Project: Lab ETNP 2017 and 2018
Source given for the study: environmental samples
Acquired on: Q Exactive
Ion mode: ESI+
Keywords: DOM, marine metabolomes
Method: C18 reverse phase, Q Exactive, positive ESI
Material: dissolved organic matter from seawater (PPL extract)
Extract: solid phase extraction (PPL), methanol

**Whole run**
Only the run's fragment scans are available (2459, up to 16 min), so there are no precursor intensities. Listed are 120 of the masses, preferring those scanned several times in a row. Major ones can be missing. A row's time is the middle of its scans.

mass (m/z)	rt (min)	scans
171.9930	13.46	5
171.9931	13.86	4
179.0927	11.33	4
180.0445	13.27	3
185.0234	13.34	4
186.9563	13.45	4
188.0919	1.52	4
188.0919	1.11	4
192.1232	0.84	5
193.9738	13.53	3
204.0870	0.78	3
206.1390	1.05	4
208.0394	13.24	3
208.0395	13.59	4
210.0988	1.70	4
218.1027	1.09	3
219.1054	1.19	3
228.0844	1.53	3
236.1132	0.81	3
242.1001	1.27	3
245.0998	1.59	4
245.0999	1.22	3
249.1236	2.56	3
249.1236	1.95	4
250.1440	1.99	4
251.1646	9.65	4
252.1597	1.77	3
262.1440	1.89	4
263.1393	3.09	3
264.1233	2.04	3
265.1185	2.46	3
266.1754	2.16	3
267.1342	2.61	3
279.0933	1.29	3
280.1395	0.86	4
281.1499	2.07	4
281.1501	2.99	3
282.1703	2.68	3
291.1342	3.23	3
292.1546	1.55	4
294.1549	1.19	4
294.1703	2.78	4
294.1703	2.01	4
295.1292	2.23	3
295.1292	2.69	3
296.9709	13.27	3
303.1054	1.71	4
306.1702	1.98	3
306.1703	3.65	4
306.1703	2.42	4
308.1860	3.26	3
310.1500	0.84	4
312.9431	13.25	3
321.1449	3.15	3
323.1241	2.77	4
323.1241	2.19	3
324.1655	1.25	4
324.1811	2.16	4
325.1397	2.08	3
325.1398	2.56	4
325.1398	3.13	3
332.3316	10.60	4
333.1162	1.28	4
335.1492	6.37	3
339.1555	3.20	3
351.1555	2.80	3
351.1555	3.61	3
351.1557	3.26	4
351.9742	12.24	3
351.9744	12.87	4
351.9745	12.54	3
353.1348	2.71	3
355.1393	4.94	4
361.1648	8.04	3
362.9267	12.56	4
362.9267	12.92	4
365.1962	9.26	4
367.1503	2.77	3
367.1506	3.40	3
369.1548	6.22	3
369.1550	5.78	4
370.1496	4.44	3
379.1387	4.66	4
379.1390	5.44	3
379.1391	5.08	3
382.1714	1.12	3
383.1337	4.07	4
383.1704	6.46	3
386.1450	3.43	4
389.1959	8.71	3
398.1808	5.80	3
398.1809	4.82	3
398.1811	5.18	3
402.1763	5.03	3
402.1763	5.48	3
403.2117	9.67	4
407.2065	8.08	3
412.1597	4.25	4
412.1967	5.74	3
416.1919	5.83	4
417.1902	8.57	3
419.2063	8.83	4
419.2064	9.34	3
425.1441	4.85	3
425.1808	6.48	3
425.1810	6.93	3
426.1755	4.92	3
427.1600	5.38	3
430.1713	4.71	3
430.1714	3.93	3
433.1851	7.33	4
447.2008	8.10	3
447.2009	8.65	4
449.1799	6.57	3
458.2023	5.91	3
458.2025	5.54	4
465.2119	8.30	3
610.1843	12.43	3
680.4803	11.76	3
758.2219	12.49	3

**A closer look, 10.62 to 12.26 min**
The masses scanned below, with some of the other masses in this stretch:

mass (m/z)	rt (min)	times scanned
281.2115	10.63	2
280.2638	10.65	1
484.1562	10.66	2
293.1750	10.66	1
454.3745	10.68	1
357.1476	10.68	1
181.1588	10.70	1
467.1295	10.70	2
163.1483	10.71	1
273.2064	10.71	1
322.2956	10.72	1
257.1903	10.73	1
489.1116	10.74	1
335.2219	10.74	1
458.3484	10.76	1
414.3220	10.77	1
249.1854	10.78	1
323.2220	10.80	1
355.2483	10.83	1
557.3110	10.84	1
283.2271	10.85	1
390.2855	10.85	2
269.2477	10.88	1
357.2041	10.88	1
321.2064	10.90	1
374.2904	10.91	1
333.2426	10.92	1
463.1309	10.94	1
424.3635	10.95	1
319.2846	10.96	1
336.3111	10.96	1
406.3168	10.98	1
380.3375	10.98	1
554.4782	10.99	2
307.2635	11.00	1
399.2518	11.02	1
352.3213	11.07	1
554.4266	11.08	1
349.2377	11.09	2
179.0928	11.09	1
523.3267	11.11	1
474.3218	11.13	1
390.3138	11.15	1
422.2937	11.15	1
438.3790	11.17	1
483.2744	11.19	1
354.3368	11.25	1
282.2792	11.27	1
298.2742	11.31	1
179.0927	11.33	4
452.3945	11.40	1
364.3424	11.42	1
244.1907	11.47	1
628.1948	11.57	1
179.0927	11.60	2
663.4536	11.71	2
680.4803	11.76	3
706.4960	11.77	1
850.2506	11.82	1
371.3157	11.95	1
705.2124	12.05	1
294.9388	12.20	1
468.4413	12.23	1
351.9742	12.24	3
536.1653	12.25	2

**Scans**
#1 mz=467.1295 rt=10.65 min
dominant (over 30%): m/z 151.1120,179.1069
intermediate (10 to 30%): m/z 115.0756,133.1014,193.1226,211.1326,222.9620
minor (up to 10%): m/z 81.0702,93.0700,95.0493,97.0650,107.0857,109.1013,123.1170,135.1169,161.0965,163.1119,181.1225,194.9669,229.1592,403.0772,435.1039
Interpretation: Ranked ion formulas (unconfirmed): C20H23N2O11+, score 0.65. If C20H23N2O11+: fragments: 435.1039 C19H19N2O10+, 403.0772 C18H15N2O9+, 229.1592 C16H21O+, 211.1326 C12H19O3+, 193.1226 C12H17O2+, 181.1225 C11H17O2+, 179.1069 C11H15O2+, 163.1119 C11H15O+, 161.0965 C11H13O+, 151.1120 C10H15O+, 135.1169 C10H15+, 133.1014 C10H13+, 123.1170 C9H15+, 115.0756 C6H11O2+, 109.1013 C8H13+, 107.0857 C8H11+, 97.0650 C6H9O+, 95.0493 C6H7O+, 93.0700 C7H9+, 81.0702 C6H9+.

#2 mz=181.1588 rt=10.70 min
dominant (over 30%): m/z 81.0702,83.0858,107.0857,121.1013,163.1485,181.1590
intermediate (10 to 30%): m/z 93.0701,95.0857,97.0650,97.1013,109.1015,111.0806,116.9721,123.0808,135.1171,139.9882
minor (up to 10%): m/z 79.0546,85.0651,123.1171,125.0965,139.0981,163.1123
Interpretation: The ion is C12H21O+.
Peak formulas, by exact mass:
  79.0546 C6H7+ (loss of C6H14O)
  81.0702 C6H9+ (loss of C6H12O)
  83.0858 C6H11+ (loss of C6H10O)
  85.0651 C5H9O+ (loss of C7H12)
  93.0701 C7H9+ (loss of C5H12O)
  95.0857 C7H11+ (loss of C5H10O)
  97.0650 C6H9O+ (loss of C6H12)
  97.1013 C7H13+ (loss of C5H8O)
  107.0857 C8H11+ (loss of C4H10O)
  109.1015 C8H13+ (loss of C4H8O)
  111.0806 C7H11O+ (loss of C5H10)
  121.1013 C9H13+ (loss of C3H8O)
  123.0808 C8H11O+ (loss of C4H10)
  123.1171 C9H15+ (loss of C3H6O)
  125.0965 C8H13O+ (loss of C4H8)
  135.1171 C10H15+ (loss of C2H6O)
  163.1485 C12H19+ (loss of H2O)
  181.1590 precursor

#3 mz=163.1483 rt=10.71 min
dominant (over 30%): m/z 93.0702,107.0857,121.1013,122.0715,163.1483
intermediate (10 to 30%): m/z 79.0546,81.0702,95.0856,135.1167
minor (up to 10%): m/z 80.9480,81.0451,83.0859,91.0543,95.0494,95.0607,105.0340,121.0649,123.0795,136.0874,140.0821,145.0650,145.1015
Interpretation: The ion is C12H19+.
Peak formulas, by exact mass:
  79.0546 C6H7+ (loss of C6H12)
  81.0702 C6H9+ (loss of C6H10)
  83.0859 C6H11+ (loss of C6H8)
  91.0543 C7H7+ (loss of C5H12)
  93.0702 C7H9+ (loss of C5H10)
  95.0856 C7H11+ (loss of C5H8)
  107.0857 C8H11+ (loss of C4H8)
  121.1013 C9H13+ (loss of C3H6)
  135.1167 C10H15+ (loss of C2H4)
  163.1483 precursor

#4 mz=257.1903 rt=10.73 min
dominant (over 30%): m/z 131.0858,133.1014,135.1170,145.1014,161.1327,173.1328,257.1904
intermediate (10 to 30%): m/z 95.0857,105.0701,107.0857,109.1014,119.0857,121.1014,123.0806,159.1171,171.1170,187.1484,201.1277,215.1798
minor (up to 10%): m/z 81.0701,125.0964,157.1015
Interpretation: The ion is C18H25O+.
Peak formulas, by exact mass:
  81.0701 C6H9+ (loss of C12H16O)
  95.0857 C7H11+ (loss of C11H14O)
  105.0701 C8H9+ (loss of C10H16O)
  107.0857 C8H11+ (loss of C10H14O)
  109.1014 C8H13+ (loss of C10H12O)
  119.0857 C9H11+ (loss of C9H14O)
  121.1014 C9H13+ (loss of C9H12O)
  123.0806 C8H11O+ (loss of C10H14)
  125.0964 C8H13O+ (loss of C10H12)
  131.0858 C10H11+ (loss of C8H14O)
  133.1014 C10H13+ (loss of C8H12O)
  135.1170 C10H15+ (loss of C8H10O)
  145.1014 C11H13+ (loss of C7H12O)
  157.1015 C12H13+ (loss of C6H12O)
  159.1171 C12H15+ (loss of C6H10O)
  161.1327 C12H17+ (loss of C6H8O)
  171.1170 C13H15+ (loss of C5H10O)
  173.1328 C13H17+ (loss of C5H8O)
  187.1484 C14H19+ (loss of C4H6O)
  201.1277 C14H17O+ (loss of C4H8)
  215.1798 C16H23+ (loss of C2H2O)
  257.1904 precursor

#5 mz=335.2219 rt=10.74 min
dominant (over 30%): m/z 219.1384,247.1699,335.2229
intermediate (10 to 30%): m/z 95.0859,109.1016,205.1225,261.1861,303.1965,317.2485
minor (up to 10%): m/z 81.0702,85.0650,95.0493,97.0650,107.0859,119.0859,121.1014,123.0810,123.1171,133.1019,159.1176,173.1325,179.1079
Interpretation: The ion is C20H31O4+.
Peak formulas, by exact mass:
  81.0702 C6H9+
  85.0650 C5H9O+
  95.0493 C6H7O+
  95.0859 C7H11+
  97.0650 C6H9O+
  107.0859 C8H11+
  109.1016 C8H13+
  119.0859 C9H11+
  121.1014 C9H13+
  123.0810 C8H11O+
  123.1171 C9H15+
  133.1019 C10H13+
  159.1176 C12H15+ (loss of C8H16O4)
  173.1325 C13H17+ (loss of C7H14O4)
  179.1079 C11H15O2+ (loss of C9H16O2)
  205.1225 C13H17O2+ (loss of C7H14O2)
  219.1384 C14H19O2+ (loss of C6H12O2)
  247.1699 C16H23O2+ (loss of C4H8O2)
  261.1861 C17H25O2+ (loss of C3H6O2)
  303.1965 C19H27O3+ (loss of CH4O)
  335.2229 precursor

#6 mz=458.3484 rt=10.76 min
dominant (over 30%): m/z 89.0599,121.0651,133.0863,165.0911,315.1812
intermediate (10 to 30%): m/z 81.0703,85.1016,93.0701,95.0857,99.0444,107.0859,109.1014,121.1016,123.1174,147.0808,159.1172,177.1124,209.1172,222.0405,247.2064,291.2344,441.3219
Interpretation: The ion is C25H48NO6+.
Peak formulas, by exact mass:
  81.0703 C6H9+
  85.1016 C6H13+
  93.0701 C7H9+
  95.0857 C7H11+
  99.0444 C5H7O2+
  107.0859 C8H11+
  109.1014 C8H13+
  121.0651 C8H9O+
  121.1016 C9H13+
  123.1174 C9H15+
  147.0808 C10H11O+
  159.1172 C12H15+
  165.0911 C10H13O2+
  209.1172 C12H17O3+
  247.2064 C17H27O+
  315.1812 C16H27O6+ (loss of C9H21N)
  441.3219 C25H45O6+ (loss of NH3)

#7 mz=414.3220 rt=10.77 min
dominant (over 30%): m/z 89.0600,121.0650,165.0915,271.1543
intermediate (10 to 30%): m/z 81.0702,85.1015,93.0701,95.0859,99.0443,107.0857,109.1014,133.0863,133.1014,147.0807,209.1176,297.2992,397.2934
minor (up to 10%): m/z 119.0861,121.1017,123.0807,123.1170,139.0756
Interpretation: The ion is C23H44NO5+.
Peak formulas, by exact mass:
  81.0702 C6H9+
  85.1015 C6H13+
  93.0701 C7H9+
  95.0859 C7H11+
  99.0443 C5H7O2+
  107.0857 C8H11+
  109.1014 C8H13+
  119.0861 C9H11+
  121.0650 C8H9O+
  121.1017 C9H13+
  123.0807 C8H11O+
  123.1170 C9H15+
  133.1014 C10H13+
  139.0756 C8H11O2+
  147.0807 C10H11O+
  165.0915 C10H13O2+
  209.1176 C12H17O3+
  271.1543 C14H23O5+ (loss of C9H21N)

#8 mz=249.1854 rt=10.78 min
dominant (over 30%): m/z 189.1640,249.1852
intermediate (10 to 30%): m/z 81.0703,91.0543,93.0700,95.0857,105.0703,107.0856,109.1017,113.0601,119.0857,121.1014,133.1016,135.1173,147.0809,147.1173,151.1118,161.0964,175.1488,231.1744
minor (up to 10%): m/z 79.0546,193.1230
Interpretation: The ion is C16H25O2+.
Peak formulas, by exact mass:
  79.0546 C6H7+ (loss of C10H18O2)
  81.0703 C6H9+ (loss of C10H16O2)
  91.0543 C7H7+ (loss of C9H18O2)
  93.0700 C7H9+ (loss of C9H16O2)
  95.0857 C7H11+ (loss of C9H14O2)
  105.0703 C8H9+ (loss of C8H16O2)
  107.0856 C8H11+ (loss of C8H14O2)
  109.1017 C8H13+ (loss of C8H12O2)
  113.0601 C6H9O2+ (loss of C10H16)
  119.0857 C9H11+ (loss of C7H14O2)
  121.1014 C9H13+ (loss of C7H12O2)
  133.1016 C10H13+ (loss of C6H12O2)
  135.1173 C10H15+ (loss of C6H10O2)
  147.0809 C10H11O+ (loss of C6H14O)
  147.1173 C11H15+ (loss of C5H10O2)
  151.1118 C10H15O+ (loss of C6H10O)
  161.0964 C11H13O+ (loss of C5H12O)
  175.1488 C13H19+ (loss of C3H6O2)
  189.1640 C14H21+ (loss of C2H4O2)
  193.1230 C12H17O2+ (loss of C4H8)
  231.1744 C16H23O+ (loss of H2O)
  249.1852 precursor

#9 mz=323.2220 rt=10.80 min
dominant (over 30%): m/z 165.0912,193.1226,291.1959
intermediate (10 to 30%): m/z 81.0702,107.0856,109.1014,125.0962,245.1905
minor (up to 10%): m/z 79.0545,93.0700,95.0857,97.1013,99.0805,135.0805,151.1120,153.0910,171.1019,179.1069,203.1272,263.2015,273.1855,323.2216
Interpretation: The ion is C19H31O4+.
Peak formulas, by exact mass:
  79.0545 C6H7+
  81.0702 C6H9+
  93.0700 C7H9+
  95.0857 C7H11+
  97.1013 C7H13+
  99.0805 C6H11O+
  107.0856 C8H11+
  109.1014 C8H13+
  125.0962 C8H13O+ (loss of C11H18O3)
  135.0805 C9H11O+ (loss of C10H20O3)
  151.1120 C10H15O+ (loss of C9H16O3)
  153.0910 C9H13O2+ (loss of C10H18O2)
  165.0912 C10H13O2+ (loss of C9H18O2)
  171.1019 C9H15O3+ (loss of C10H16O)
  179.1069 C11H15O2+ (loss of C8H16O2)
  193.1226 C12H17O2+ (loss of C7H14O2)
  203.1272 C10H19O4+ (loss of C9H12)
  245.1905 C17H25O+ (loss of C2H6O3)
  263.2015 C17H27O2+ (loss of C2H4O2)
  273.1855 C18H25O2+
  291.1959 C18H27O3+ (loss of CH4O)
  323.2216 precursor

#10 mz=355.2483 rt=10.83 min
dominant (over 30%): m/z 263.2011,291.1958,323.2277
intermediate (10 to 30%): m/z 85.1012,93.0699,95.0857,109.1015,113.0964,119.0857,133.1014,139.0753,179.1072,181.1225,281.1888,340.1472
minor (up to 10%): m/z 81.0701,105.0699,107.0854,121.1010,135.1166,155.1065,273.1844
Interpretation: Ion C20H35O5+, likely [M+H]+ of C20H34O5; structure open.
Peak formulas, by exact mass:
  81.0701 C6H9+
  85.1012 C6H13+
  93.0699 C7H9+
  95.0857 C7H11+
  105.0699 C8H9+
  107.0854 C8H11+
  109.1015 C8H13+
  113.0964 C7H13O+
  119.0857 C9H11+
  121.1010 C9H13+
  133.1014 C10H13+
  135.1166 C10H15+
  139.0753 C8H11O2+
  155.1065 C9H15O2+
  179.1072 C11H15O2+ (loss of C9H20O3)
  181.1225 C11H17O2+ (loss of C9H18O3)
  263.2011 C17H27O2+ (loss of C3H8O3)
  273.1844 C18H25O2+
  291.1958 C18H27O3+

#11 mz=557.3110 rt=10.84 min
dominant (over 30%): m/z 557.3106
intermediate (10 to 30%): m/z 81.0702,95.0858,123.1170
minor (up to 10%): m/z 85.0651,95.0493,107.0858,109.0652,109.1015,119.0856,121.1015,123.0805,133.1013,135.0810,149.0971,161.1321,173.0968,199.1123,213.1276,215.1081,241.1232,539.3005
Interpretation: Ion C32H45O8+, likely [M+H]+ of C32H44O8; structure open.
Possible structures for C32H44O8 [M+H]+ (probability):
  CCC1OC2(CCC1C=O)CC1CC(CC=C(C)CC(C)C=CC=C3COC4C(O)C(C)=CC(C(=O)O1)C34O)O2, p=8%
  CCC1OC2(CCC1C)CC1CC(CC=C(C=O)CC(C)C=CC=C3COC4C(O)C(C)=CC(C(=O)O1)C34O)O2, p=6%
  CCC1OC2(CCC1C)CC1CC(CC3OC3(C)CC(C)C=CC=C3COC4C(=O)C(C)=CC(C(=O)O1)C34O)O2, p=6%
  something else, p=80%
Peak formulas, by exact mass:
  81.0702 C6H9+
  85.0651 C5H9O+
  95.0493 C6H7O+
  95.0858 C7H11+
  107.0858 C8H11+
  109.0652 C7H9O+
  109.1015 C8H13+
  119.0856 C9H11+
  121.1015 C9H13+
  123.0805 C8H11O+
  123.1170 C9H15+
  133.1013 C10H13+
  135.0810 C9H11O+
  149.0971 C10H13O+
  161.1321 C12H17+
  199.1123 C14H15O+
  213.1276 C15H17O+
  241.1232 C16H17O2+
  539.3005 C32H43O7+ (loss of H2O)
  557.3106 precursor

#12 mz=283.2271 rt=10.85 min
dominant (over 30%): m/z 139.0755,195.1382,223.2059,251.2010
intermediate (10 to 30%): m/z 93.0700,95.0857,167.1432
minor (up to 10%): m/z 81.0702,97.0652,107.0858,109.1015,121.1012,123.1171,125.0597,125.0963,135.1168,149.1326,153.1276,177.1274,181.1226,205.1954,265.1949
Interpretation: The ion is C17H31O3+.
Peak formulas, by exact mass:
  81.0702 C6H9+
  93.0700 C7H9+ (loss of C10H22O3)
  95.0857 C7H11+ (loss of C10H20O3)
  97.0652 C6H9O+ (loss of C11H22O2)
  107.0858 C8H11+ (loss of C9H20O3)
  109.1015 C8H13+ (loss of C9H18O3)
  121.1012 C9H13+ (loss of C8H18O3)
  123.1171 C9H15+ (loss of C8H16O3)
  125.0597 C7H9O2+ (loss of C10H22O)
  125.0963 C8H13O+ (loss of C9H18O2)
  135.1168 C10H15+ (loss of C7H16O3)
  139.0755 C8H11O2+ (loss of C9H20O)
  149.1326 C11H17+ (loss of C6H14O3)
  153.1276 C10H17O+ (loss of C7H14O2)
  167.1432 C11H19O+ (loss of C6H12O2)
  181.1226 C11H17O2+ (loss of C6H14O)
  195.1382 C12H19O2+ (loss of C5H12O)
  205.1954 C15H25+ (loss of C2H6O3)
  223.2059 C15H27O+ (loss of C2H4O2)
  251.2010 C16H27O2+ (loss of CH4O)

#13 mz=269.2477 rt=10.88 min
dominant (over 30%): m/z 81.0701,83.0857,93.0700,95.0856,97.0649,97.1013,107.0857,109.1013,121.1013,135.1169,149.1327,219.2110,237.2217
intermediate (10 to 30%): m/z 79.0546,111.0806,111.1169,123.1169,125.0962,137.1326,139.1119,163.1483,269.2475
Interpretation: The ion is C17H33O2+.
Possible structures for C17H34O3 [M+H-H2O]+ (probability):
  methyl 7-hydroxyhexadecanoate, CCCCCCCCCC(O)CCCCCC(=O)OC, p=7%
  methyl 10-hydroxyhexadecanoate, CCCCCCC(O)CCCCCCCCC(=O)OC, p=7%
  methyl 8-hydroxyhexadecanoate, CCCCCCCCC(O)CCCCCCC(=O)OC, p=6%
  methyl 6-hydroxyhexadecanoate, CCCCCCCCCCC(O)CCCCC(=O)OC, p=5%
  methyl 9-hydroxyhexadecanoate, CCCCCCCC(O)CCCCCCCC(=O)OC, p=3%
  something else, p=72%
Peak formulas, by exact mass:
  79.0546 C6H7+
  81.0701 C6H9+ (loss of C11H24O2)
  83.0857 C6H11+ (loss of C11H22O2)
  93.0700 C7H9+
  95.0856 C7H11+ (loss of C10H22O2)
  97.0649 C6H9O+ (loss of C11H24O)
  97.1013 C7H13+ (loss of C10H20O2)
  107.0857 C8H11+
  109.1013 C8H13+ (loss of C9H20O2)
  111.0806 C7H11O+ (loss of C10H22O)
  111.1169 C8H15+ (loss of C9H18O2)
  121.1013 C9H13+
  123.1169 C9H15+ (loss of C8H18O2)
  125.0962 C8H13O+ (loss of C9H20O)
  135.1169 C10H15+
  137.1326 C10H17+ (loss of C7H16O2)
  139.1119 C9H15O+ (loss of C8H18O)
  219.2110 C16H27+
  237.2217 C16H29O+ (loss of CH4O)
  269.2475 precursor

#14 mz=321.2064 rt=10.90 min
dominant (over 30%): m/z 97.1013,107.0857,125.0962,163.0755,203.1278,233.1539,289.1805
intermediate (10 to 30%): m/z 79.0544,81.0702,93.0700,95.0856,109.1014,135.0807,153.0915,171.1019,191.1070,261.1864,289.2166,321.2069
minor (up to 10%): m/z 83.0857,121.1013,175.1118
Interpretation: Ion C19H29O4+, likely [M+H]+ of C19H28O4; structure open.
Peak formulas, by exact mass:
  79.0544 C6H7+
  81.0702 C6H9+
  83.0857 C6H11+
  93.0700 C7H9+
  95.0856 C7H11+
  97.1013 C7H13+
  107.0857 C8H11+
  109.1014 C8H13+
  121.1013 C9H13+
  125.0962 C8H13O+ (loss of C11H16O3)
  135.0807 C9H11O+ (loss of C10H18O3)
  153.0915 C9H13O2+ (loss of C10H16O2)
  163.0755 C10H11O2+ (loss of C9H18O2)
  171.1019 C9H15O3+ (loss of C10H14O)
  175.1118 C12H15O+ (loss of C7H14O3)
  191.1070 C12H15O2+ (loss of C7H14O2)
  203.1278 C10H19O4+ (loss of C9H10)
  233.1539 C15H21O2+ (loss of C4H8O2)
  289.1805 C18H25O3+ (loss of CH4O)
  321.2069 precursor

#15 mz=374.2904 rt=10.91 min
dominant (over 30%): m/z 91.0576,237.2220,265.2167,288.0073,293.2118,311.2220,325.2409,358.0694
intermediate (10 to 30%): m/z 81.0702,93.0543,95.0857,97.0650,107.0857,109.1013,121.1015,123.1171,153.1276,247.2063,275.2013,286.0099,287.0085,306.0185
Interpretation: Ion C20H40NO5+, likely [M+NH4]+ of C20H36O5; structure open.
Peak formulas, by exact mass:
  81.0702 C6H9+
  93.0543 C3H9O3+
  95.0857 C7H11+
  97.0650 C6H9O+
  107.0857 C8H11+
  109.1013 C8H13+
  121.1015 C9H13+
  123.1171 C9H15+
  153.1276 C10H17O+
  237.2220 C16H29O+ (loss of C4H11NO4)
  247.2063 C17H27O+
  265.2167 C17H29O2+
  275.2013 C18H27O2+
  293.2118 C18H29O3+
  311.2220 C18H31O4+

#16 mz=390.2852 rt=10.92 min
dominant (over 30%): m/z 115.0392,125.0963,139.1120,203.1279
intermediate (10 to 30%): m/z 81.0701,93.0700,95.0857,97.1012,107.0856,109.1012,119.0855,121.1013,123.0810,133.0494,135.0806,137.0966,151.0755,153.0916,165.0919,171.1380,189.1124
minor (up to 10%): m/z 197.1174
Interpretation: Ion C20H40NO6+, likely [M+NH4]+ of C20H36O6; structure open. Likely class: Fatty Acyls.
Peak formulas, by exact mass:
  81.0701 C6H9+
  93.0700 C7H9+
  95.0857 C7H11+
  97.1012 C7H13+
  107.0856 C8H11+
  109.1012 C8H13+
  115.0392 C5H7O3+
  119.0855 C9H11+
  121.1013 C9H13+
  123.0810 C8H11O+
  125.0963 C8H13O+
  133.0494 C5H9O4+
  135.0806 C9H11O+
  137.0966 C9H13O+
  139.1120 C9H15O+
  151.0755 C9H11O2+
  153.0916 C9H13O2+
  165.0919 C10H13O2+
  171.1380 C10H19O2+
  189.1124 C9H17O4+
  197.1174 C11H17O3+
  203.1279 C10H19O4+ (loss of C10H21NO2)

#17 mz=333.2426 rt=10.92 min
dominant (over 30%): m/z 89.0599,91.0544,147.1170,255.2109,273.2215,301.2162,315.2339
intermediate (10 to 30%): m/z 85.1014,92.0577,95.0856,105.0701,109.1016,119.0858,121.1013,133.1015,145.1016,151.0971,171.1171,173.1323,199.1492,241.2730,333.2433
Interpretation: The ion is C21H33O3+.
Peak formulas, by exact mass:
  85.1014 C6H13+
  91.0544 C7H7+
  95.0856 C7H11+
  105.0701 C8H9+
  109.1016 C8H13+
  119.0858 C9H11+
  121.1013 C9H13+
  133.1015 C10H13+
  145.1016 C11H13+ (loss of C10H20O3)
  147.1170 C11H15+ (loss of C10H18O3)
  171.1171 C13H15+ (loss of C8H18O3)
  173.1323 C13H17+ (loss of C8H16O3)
  199.1492 C15H19+ (loss of C6H14O3)
  255.2109 C19H27+ (loss of C2H6O3)
  273.2215 C19H29O+ (loss of C2H4O2)
  301.2162 C20H29O2+ (loss of CH4O)
  333.2433 precursor

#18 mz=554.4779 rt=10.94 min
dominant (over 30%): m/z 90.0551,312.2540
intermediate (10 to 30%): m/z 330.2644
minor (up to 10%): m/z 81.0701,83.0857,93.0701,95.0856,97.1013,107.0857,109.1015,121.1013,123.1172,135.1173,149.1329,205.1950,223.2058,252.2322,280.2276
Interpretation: The ion is C33H64NO5+.
Peak formulas, by exact mass:
  81.0701 C6H9+
  83.0857 C6H11+
  90.0551 C3H8NO2+
  95.0856 C7H11+
  97.1013 C7H13+
  107.0857 C8H11+
  109.1015 C8H13+
  121.1013 C9H13+
  123.1172 C9H15+
  135.1173 C10H15+
  149.1329 C11H17+
  205.1950 C15H25+
  252.2322 C16H30NO+
  280.2276 C17H30NO2+
  312.2540 C18H34NO3+
  330.2644 C18H36NO4+

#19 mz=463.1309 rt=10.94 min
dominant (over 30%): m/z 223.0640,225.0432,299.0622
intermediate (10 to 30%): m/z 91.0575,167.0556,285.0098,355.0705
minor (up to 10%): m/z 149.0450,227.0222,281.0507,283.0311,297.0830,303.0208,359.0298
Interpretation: Likely siloxane background ion.

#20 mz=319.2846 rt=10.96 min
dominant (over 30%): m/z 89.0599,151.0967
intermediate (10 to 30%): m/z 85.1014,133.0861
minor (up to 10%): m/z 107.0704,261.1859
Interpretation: Level 3: C18H38O4 | [M+H]+ | Triethylene Glycol Monododecyl Ether or isomer | CCCCCCCCCCCCOCCOCCOCCO Chain, branch and double-bond positions are not determined.
Peak formulas, by exact mass:
  85.1014 C6H13+
  107.0704 C4H11O3+
  151.0967 C6H15O4+ (loss of C12H24)

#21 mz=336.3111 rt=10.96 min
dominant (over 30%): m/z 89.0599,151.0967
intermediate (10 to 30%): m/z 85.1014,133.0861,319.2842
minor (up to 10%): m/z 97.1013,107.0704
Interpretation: Elutes with scan 20, and the two masses fit one molecule, C18H38O4, as [M+H]+ there and [M+NH4]+ here. Likely Triethylene Glycol Monododecyl Ether, CCCCCCCCCCCCOCCOCCOCCO or a close isomer (C18H38O4, [M+NH4]+). Likely class: Organooxygen compounds.
Peak formulas, by exact mass:
  85.1014 C6H13+
  107.0704 C4H11O3+
  151.0967 C6H15O4+ (loss of C12H27N)
  319.2842 C18H39O4+ (loss of NH3)

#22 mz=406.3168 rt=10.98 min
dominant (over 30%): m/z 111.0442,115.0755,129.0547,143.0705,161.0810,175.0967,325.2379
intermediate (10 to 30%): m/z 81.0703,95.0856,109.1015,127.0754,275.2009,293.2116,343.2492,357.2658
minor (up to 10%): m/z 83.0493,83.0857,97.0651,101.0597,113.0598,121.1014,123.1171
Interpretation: Ion C21H44NO6+, likely [M+NH4]+ of C21H40O6; structure open.
Peak formulas, by exact mass:
  81.0703 C6H9+
  83.0493 C5H7O+
  83.0857 C6H11+
  95.0856 C7H11+
  97.0651 C6H9O+
  101.0597 C5H9O2+
  109.1015 C8H13+
  111.0442 C6H7O2+
  113.0598 C6H9O2+
  115.0755 C6H11O2+
  121.1014 C9H13+
  123.1171 C9H15+
  127.0754 C7H11O2+
  129.0547 C6H9O3+
  143.0705 C7H11O3+
  161.0810 C7H13O4+
  175.0967 C8H15O4+
  275.2009 C18H27O2+
  293.2116 C18H29O3+
  325.2379 C19H33O4+
  343.2492 C19H35O5+

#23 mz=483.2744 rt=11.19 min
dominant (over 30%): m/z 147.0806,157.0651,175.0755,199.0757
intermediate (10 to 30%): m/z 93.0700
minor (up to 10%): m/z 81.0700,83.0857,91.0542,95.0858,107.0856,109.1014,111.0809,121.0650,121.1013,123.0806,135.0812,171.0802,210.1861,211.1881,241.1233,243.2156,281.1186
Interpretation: Ion C29H39O6+, likely [M+H]+ of C29H38O6; structure open.
Peak formulas, by exact mass:
  81.0700 C6H9+
  83.0857 C6H11+
  91.0542 C7H7+
  93.0700 C7H9+
  95.0858 C7H11+
  107.0856 C8H11+
  109.1014 C8H13+
  111.0809 C7H11O+
  121.0650 C8H9O+
  121.1013 C9H13+
  123.0806 C8H11O+
  135.0812 C9H11O+
  147.0806 C10H11O+
  157.0651 C11H9O+
  171.0802 C12H11O+
  175.0755 C11H11O2+
  199.0757 C13H11O2+
  241.1233 C16H17O2+
  281.1186 C18H17O3+

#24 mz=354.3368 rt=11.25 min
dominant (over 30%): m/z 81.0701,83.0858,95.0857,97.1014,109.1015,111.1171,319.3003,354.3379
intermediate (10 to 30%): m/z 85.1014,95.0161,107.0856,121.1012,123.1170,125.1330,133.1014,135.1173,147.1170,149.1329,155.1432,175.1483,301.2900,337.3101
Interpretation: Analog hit: a known compound | NCCCCCCCCCCCCCCCC(=O)C1CCCCC1 | [M+H]+ | delta +15.9949 | +O. Ion C22H44NO2+, neutral C22H43NO2. Treat the relationship as a lead only.
Peak formulas, by exact mass:
  81.0701 C6H9+
  83.0858 C6H11+
  85.1014 C6H13+
  95.0857 C7H11+
  97.1014 C7H13+
  107.0856 C8H11+
  109.1015 C8H13+
  111.1171 C8H15+
  121.1012 C9H13+
  123.1170 C9H15+
  125.1330 C9H17+
  135.1173 C10H15+
  149.1329 C11H17+
  319.3003 C22H39O+ (loss of H2O + NH3)
  337.3101 C22H41O2+ (loss of NH3)
  354.3379 precursor

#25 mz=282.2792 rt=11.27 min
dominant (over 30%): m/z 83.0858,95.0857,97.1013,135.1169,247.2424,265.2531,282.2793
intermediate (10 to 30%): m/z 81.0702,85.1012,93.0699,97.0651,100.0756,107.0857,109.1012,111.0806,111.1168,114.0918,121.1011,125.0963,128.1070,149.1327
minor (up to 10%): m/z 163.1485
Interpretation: The ion is C18H36NO+.
Peak formulas, by exact mass:
  81.0702 C6H9+
  83.0858 C6H11+ (loss of C12H25NO)
  85.1012 C6H13+ (loss of C12H23NO)
  93.0699 C7H9+
  95.0857 C7H11+ (loss of C11H25NO)
  97.0651 C6H9O+ (loss of C12H27N)
  97.1013 C7H13+ (loss of C11H23NO)
  100.0756 C5H10NO+ (loss of C13H26)
  107.0857 C8H11+
  109.1012 C8H13+ (loss of C10H23NO)
  111.0806 C7H11O+ (loss of C11H25N)
  111.1168 C8H15+ (loss of C10H21NO)
  114.0918 C6H12NO+ (loss of C12H24)
  121.1011 C9H13+
  125.0963 C8H13O+ (loss of C10H23N)
  128.1070 C7H14NO+ (loss of C11H22)
  135.1169 C10H15+
  149.1327 C11H17+
  247.2424 C18H31+ (loss of H2O + NH3)
  265.2531 C18H33O+ (loss of NH3)
  282.2793 precursor

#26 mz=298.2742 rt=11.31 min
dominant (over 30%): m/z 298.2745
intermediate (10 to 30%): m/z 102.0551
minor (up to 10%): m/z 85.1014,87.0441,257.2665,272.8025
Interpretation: The ion is C18H36NO2+.
Peak formulas, by exact mass:
  85.1014 C6H13+
  87.0441 C4H7O2+
  102.0551 C4H8NO2+ (loss of C14H28)
  298.2745 precursor

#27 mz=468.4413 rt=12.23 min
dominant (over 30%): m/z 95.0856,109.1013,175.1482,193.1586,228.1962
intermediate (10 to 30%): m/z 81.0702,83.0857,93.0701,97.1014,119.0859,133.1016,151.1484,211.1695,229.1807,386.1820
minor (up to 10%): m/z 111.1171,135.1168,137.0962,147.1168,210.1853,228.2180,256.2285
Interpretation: Ion formula probably C29H58NO3+. This spectrum alone may not be enough to confirm it.
Possible structures for C29H57NO3 [M+H]+ (probability):
  CCCCCCCCCCCCCCCCCC(=O)OCCN1C(C)(C)CC(O)CC1(C)C, p=31%
  something else, p=69%
Peak formulas, by exact mass:
  81.0702 C6H9+
  83.0857 C6H11+
  93.0701 C7H9+
  95.0856 C7H11+
  97.1014 C7H13+
  109.1013 C8H13+
  111.1171 C8H15+
  119.0859 C9H11+
  133.1016 C10H13+
  135.1168 C10H15+
  137.0962 C9H13O+
  147.1168 C11H15+
  151.1484 C11H19+
  175.1482 C13H19+
  193.1586 C13H21O+
  210.1853 C13H24NO+
  211.1695 C13H23O2+
  228.1962 C13H26NO2+
  229.1807 C13H25O3+

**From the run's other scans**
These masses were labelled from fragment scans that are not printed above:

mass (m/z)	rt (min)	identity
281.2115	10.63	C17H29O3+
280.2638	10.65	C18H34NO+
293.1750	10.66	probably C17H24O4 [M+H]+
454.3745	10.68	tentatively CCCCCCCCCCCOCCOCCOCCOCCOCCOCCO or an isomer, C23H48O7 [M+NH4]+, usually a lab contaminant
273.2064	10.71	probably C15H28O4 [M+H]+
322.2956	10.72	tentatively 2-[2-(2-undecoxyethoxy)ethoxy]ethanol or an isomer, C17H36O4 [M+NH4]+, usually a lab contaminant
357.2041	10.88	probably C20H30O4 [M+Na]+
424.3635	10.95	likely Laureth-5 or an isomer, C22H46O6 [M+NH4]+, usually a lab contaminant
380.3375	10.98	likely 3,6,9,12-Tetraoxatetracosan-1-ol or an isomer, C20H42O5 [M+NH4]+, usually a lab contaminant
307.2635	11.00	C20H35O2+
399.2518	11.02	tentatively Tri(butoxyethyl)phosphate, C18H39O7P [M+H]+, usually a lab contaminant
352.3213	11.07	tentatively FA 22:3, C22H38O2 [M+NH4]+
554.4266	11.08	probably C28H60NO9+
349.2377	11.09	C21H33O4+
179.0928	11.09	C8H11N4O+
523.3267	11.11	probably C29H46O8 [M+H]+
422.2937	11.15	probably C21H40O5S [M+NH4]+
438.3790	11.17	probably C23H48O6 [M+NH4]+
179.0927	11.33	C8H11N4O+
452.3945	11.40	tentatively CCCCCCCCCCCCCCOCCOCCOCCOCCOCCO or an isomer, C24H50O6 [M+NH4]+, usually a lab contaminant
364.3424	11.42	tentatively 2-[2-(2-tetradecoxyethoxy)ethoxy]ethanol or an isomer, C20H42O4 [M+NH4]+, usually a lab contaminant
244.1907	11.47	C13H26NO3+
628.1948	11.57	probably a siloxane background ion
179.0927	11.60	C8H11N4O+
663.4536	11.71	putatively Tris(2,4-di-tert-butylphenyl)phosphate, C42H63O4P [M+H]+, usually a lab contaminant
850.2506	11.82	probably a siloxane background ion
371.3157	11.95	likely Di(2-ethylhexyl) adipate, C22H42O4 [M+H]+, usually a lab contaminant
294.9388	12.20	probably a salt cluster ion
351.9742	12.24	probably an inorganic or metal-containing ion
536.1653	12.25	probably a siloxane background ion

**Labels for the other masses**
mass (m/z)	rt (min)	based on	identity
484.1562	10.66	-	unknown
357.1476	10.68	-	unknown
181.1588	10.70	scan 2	C12H21O+
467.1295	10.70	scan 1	unknown
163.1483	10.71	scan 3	C12H19+
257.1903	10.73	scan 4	C18H25O+
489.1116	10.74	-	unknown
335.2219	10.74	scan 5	C20H31O4+
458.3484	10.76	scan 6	C25H48NO6+
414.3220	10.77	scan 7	C23H44NO5+
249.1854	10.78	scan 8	C16H25O2+
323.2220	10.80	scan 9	C19H31O4+
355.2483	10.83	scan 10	probably C20H34O5 [M+H]+
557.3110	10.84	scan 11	probably C32H44O8 [M+H]+
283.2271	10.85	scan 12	C17H31O3+
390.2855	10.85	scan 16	probably C20H36O6 [M+NH4]+
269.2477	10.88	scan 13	C17H33O2+
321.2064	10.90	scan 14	probably C19H28O4 [M+H]+
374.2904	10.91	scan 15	probably C20H36O5 [M+NH4]+, in a PEG-type series, so probably a contaminant
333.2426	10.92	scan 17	C21H33O3+
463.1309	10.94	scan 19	probably a siloxane background ion
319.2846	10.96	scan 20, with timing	probably [M+H]+ of the molecule that gives 336.3111 (likely Triethylene Glycol Monododecyl Ether or an isomer), usually a lab contaminant
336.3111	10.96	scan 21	likely Triethylene Glycol Monododecyl Ether or an isomer, C18H38O4 [M+NH4]+, usually a lab contaminant
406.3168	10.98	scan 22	probably C21H40O6 [M+NH4]+
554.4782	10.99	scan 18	C33H64NO5+
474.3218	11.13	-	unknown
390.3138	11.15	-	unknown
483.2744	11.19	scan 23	probably C29H38O6 [M+H]+
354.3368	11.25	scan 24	probably C22H43NO2 [M+H]+
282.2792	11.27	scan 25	C18H36NO+
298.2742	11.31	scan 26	C18H36NO2+
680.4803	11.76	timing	probably [M+NH4]+ of the molecule that gives 663.4536 (putatively Tris(2,4-di-tert-butylphenyl)phosphate), usually a lab contaminant
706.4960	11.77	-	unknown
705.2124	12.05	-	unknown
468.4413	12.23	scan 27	tentatively C29H58NO3+

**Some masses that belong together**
- At 10.96 min, 2 masses probably come from one molecule, likely Triethylene Glycol Monododecyl Ether or an isomer (C18H38O4), usually a lab contaminant: 336.3111 [M+NH4]+ and 319.2846 [M+H]+.
- At 11.71 min, 2 masses probably come from one molecule, putatively Tris(2,4-di-tert-butylphenyl)phosphate (C42H63O4P), usually a lab contaminant: 663.4536 [M+H]+ and 680.4803 [M+NH4]+.